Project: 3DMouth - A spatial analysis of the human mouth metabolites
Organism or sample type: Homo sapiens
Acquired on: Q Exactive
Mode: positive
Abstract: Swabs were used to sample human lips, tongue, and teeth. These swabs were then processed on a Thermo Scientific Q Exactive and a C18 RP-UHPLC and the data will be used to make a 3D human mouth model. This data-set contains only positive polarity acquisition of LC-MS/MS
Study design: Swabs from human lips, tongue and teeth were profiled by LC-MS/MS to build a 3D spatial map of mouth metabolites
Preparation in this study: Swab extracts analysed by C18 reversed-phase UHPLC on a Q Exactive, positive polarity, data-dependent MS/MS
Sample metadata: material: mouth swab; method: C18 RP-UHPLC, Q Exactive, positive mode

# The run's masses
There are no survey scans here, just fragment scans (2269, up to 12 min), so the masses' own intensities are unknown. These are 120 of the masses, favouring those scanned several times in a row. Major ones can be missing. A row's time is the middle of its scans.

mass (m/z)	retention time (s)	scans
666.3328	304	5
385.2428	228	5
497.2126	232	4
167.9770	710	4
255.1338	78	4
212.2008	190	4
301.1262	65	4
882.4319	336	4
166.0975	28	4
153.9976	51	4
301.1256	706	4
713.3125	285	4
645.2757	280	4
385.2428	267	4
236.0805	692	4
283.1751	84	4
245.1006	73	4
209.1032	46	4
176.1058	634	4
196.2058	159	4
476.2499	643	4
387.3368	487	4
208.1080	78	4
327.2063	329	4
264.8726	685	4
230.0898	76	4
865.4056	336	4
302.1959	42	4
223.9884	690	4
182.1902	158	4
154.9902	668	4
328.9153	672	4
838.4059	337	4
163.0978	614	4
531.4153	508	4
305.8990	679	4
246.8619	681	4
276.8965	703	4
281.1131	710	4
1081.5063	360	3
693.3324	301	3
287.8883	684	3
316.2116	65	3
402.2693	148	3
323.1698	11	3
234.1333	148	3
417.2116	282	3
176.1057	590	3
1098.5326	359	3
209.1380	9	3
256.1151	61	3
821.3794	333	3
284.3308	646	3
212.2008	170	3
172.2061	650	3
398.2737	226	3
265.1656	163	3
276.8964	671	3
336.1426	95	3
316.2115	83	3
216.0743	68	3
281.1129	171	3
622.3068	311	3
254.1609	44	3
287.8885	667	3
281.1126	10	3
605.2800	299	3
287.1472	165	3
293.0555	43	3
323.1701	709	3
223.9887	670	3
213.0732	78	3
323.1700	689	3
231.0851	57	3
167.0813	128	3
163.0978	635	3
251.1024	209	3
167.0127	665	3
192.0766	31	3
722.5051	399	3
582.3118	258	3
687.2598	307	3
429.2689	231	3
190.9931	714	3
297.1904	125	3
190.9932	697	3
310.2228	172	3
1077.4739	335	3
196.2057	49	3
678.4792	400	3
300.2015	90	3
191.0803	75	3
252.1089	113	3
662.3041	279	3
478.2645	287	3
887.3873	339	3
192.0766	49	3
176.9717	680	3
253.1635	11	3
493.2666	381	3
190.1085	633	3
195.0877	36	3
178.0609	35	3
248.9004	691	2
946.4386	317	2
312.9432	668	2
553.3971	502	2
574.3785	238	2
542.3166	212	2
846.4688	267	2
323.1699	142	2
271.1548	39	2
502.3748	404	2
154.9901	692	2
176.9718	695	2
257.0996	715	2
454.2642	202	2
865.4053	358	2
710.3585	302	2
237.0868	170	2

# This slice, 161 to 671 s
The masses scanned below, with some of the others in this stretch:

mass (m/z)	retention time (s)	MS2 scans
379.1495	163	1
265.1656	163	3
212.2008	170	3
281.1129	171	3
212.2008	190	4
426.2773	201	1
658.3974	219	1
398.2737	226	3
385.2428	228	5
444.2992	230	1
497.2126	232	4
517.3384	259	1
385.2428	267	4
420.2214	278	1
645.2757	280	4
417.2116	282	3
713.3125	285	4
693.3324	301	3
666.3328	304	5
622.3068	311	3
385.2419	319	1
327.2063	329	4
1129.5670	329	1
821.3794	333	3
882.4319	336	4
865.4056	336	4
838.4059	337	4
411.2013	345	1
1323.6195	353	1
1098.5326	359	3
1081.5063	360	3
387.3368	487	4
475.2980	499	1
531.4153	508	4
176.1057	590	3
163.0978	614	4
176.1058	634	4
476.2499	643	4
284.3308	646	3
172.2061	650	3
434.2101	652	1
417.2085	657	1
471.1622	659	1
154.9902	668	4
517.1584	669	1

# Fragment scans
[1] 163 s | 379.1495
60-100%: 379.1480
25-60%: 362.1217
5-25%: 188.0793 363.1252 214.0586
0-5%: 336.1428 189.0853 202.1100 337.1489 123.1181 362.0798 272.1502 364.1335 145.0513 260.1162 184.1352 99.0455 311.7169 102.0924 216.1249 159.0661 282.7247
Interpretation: Best ion formula, uncertain: C17H20N6NaO3+.
Peaks: 123.1181 = C9H15+; 202.1100 = C10H12N5+ (C7H8NNaO3 lost); 214.0586 = C9H9N3NaO2+ (C8H11N3O lost); 336.1428 = C16H19N5NaO2+ (HNCO lost); 362.1217 = C17H17N5NaO3+ (NH3 lost); 379.1480 = precursor

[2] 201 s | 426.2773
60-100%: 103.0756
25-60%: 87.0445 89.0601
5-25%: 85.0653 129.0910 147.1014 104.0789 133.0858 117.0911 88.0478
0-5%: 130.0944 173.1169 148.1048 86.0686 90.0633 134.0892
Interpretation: Ion C20H41O9+, likely [M+H]+ of C20H40O9; structure open. The selected precursor is its M+1 isotope peak.

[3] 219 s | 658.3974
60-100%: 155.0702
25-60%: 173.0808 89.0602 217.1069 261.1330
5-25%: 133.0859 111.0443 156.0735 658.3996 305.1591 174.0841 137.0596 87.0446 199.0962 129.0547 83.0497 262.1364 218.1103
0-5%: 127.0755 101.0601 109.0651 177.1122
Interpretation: Best ion formula, uncertain: C30H60NO14+.
Peaks: 83.0497 = C5H7O+; 87.0446 = C4H7O2+; 89.0602 = C4H9O2+; 101.0601 = C5H9O2+; 109.0651 = C7H9O+; 111.0443 = C6H7O2+; 127.0755 = C7H11O2+; 129.0547 = C6H9O3+; 137.0596 = C8H9O2+; 199.0962 = C10H15O4+; 217.1069 = C10H17O5+; 261.1330 = C12H21O6+; 305.1591 = C14H25O7+; 658.3996 = precursor

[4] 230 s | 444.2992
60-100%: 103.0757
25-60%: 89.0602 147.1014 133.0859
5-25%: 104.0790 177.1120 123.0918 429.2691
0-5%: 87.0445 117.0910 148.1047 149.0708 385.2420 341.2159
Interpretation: Small ions: 123.0918 C7H11N2+, 89.0602 C4H9O2+. Commonly read as 89.0602 (polyethylene glycol unit), though other structures fit. No confident formula. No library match.

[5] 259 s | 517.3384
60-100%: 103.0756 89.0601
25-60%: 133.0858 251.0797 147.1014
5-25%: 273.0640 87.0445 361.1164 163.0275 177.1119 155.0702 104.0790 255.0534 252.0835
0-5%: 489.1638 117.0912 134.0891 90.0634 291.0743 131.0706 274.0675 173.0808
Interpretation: Small ions: 89.0601 C4H9O2+, 87.0445 C4H7O2+. Commonly read as 89.0601 (polyethylene glycol unit), though other structures fit. No confident formula. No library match.

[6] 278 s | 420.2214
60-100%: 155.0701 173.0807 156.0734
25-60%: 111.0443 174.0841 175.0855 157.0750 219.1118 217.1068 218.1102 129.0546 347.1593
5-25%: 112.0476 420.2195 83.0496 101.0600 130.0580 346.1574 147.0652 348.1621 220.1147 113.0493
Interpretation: Best ion formula, uncertain: C19H34NO9+. A better scan would help confirm this.
Peaks: 83.0496 = C5H7O+; 101.0600 = C5H9O2+; 111.0443 = C6H7O2+; 129.0546 = C6H9O3+; 147.0652 = C6H11O4+; 217.1068 = C10H17O5+; 218.1102 = C17H14+•; 347.1593 = C15H25NO8+•; 420.2195 = precursor

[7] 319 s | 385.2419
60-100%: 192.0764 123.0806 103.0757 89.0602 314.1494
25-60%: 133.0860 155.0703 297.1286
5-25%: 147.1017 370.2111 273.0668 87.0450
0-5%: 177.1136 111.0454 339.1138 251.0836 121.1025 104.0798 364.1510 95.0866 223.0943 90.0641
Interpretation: Best ion formula, uncertain: C17H37O9+.
Peaks: 87.0450 = C4H7O2+; 89.0602 = C4H9O2+; 103.0757 = C5H11O2+; 111.0454 = C6H7O2+; 123.0806 = C8H11O+; 147.1017 = C7H15O3+; 177.1136 = C8H17O4+
Possible structures for C17H36O9 [M+H]+ (probability): COCCOCCOCCOCCOCCOCCOCCOCCO 0.45; other 0.55

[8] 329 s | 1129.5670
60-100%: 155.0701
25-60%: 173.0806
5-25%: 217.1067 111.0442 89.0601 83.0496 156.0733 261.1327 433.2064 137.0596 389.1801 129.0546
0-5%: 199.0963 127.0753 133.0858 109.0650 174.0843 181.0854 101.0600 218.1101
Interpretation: Ion C52H89O26+, likely [2M+H]+ of C26H44O13; structure open. Another ion of the same compound would help confirm this.
Peaks: 83.0496 = C5H7O+; 89.0601 = C4H9O2+; 111.0442 = C6H7O2+; 127.0753 = C7H11O2+; 129.0546 = C6H9O3+; 137.0596 = C8H9O2+; 199.0963 = C10H15O4+; 217.1067 = C10H17O5+; 261.1327 = C12H21O6+; 389.1801 = C18H29O9+; 433.2064 = C20H33O10+

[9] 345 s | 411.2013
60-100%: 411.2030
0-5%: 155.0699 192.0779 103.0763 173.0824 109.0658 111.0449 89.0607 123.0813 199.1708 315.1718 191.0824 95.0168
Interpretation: Small ions: 123.0813 C8H11O+, 111.0449 C6H7O2+, 109.0658 C7H9O+, 103.0763 C5H11O2+, 89.0607 C4H9O2+. Commonly read as 89.0607 (polyethylene glycol unit), though other structures fit. Tentative formulas, best first: C22H27N4O4+, score 0.09. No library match.

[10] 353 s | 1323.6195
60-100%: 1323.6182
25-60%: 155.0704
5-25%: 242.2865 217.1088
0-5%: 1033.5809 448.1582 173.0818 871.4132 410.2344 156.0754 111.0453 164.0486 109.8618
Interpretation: Best ion formula, uncertain: C60H100NaO30+. Another ion of the same compound would help confirm this.
Peaks: 111.0453 = C6H7O2+; 217.1088 = C10H17O5+; 1323.6182 = precursor

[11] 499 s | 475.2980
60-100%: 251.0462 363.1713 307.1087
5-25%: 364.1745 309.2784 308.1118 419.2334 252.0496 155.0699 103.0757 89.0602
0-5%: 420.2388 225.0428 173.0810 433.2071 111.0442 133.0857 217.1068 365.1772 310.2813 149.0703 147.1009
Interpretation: Ion C28H44O4P+, likely [M+H]+ of C28H43O4P; structure open.
Peaks: 251.0462 = C12H12O4P+; 307.1087 = C16H20O4P+ (C12H24 lost); 363.1713 = C20H28O4P+ (C8H16 lost); 419.2334 = C24H36O4P+ (C4H8 lost)

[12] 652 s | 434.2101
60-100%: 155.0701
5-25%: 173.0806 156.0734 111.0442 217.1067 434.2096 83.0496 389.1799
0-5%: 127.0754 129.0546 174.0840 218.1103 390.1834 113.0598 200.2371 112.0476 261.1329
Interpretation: Ion C20H33O10+, likely [M+H]+ of C20H32O10; structure open. The selected precursor is its M+1 isotope peak.

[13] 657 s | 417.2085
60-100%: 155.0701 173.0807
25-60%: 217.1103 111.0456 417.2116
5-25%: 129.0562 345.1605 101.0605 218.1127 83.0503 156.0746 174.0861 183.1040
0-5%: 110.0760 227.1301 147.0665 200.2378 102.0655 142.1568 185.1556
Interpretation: Best ion formula, uncertain: C20H33O9+. A better scan would help confirm this.
Peaks: 83.0503 = C5H7O+; 101.0605 = C5H9O2+; 147.0665 = C6H11O4+; 417.2116 = precursor

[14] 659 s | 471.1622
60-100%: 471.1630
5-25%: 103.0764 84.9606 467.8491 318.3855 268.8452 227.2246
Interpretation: Ion formula C20H32KO10+; adduct and structure open. Another ion of the same compound would help confirm this.

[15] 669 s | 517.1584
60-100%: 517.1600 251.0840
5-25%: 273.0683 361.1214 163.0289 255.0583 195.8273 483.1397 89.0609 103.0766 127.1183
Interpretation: Small ions: 103.0766 C5H11O2+, 89.0609 C4H9O2+. No confident formula. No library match.

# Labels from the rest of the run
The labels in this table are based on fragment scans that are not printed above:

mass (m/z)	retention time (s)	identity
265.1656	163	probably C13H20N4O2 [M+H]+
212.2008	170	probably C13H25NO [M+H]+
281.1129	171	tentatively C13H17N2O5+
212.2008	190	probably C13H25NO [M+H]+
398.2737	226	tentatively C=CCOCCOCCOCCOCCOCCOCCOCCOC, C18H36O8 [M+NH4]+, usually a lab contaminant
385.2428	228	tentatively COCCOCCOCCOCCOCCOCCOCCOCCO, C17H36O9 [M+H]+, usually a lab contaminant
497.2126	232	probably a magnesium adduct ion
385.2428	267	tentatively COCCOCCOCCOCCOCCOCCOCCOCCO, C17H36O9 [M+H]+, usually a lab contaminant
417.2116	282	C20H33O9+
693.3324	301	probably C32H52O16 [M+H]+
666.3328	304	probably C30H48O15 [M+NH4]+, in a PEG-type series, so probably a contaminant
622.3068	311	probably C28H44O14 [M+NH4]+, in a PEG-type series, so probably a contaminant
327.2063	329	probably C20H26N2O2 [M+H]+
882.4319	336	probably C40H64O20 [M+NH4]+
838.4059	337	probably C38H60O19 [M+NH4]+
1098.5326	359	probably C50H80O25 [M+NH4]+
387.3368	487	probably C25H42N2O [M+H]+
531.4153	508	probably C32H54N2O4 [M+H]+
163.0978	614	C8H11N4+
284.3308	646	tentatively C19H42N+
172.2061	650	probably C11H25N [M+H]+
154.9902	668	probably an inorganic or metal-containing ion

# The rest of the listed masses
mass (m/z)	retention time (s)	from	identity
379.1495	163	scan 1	tentatively C17H20N6NaO3+
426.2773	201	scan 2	perhaps an isotope peak of C20H41O9+
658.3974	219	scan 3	tentatively C30H60NO14+
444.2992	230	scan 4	not assigned
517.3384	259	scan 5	not assigned
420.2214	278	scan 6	tentatively C19H34NO9+
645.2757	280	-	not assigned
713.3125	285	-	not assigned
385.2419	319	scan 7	tentatively C17H37O9+
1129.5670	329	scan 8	probably C26H44O13 [2M+H]+
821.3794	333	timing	probably [M+H]+ of the molecule that gives 838.4059 (C38H60O19)
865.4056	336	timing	probably [M+H]+ of the molecule that gives 882.4319 (C40H64O20)
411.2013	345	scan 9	not assigned
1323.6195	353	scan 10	tentatively C60H100NaO30+
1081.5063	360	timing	probably [M+H]+ of the molecule that gives 1098.5326 (C50H80O25)
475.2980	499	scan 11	probably C28H43O4P [M+H]+
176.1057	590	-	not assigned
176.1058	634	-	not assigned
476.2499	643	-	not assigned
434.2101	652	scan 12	perhaps an isotope peak of C20H33O10+
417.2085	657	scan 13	tentatively C20H33O9+
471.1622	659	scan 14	probably C20H32KO10+
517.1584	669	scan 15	not assigned

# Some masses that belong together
- At 336 s, 2 masses probably come from one molecule, C40H64O20: 882.4319 [M+NH4]+ and 865.4056 [M+H]+.
- At 337 s, 2 masses probably come from one molecule, C38H60O19: 838.4059 [M+NH4]+ and 821.3794 [M+H]+.
- At 359 s, 2 masses probably come from one molecule, C50H80O25: 1098.5326 [M+NH4]+ and 1081.5063 [M+H]+.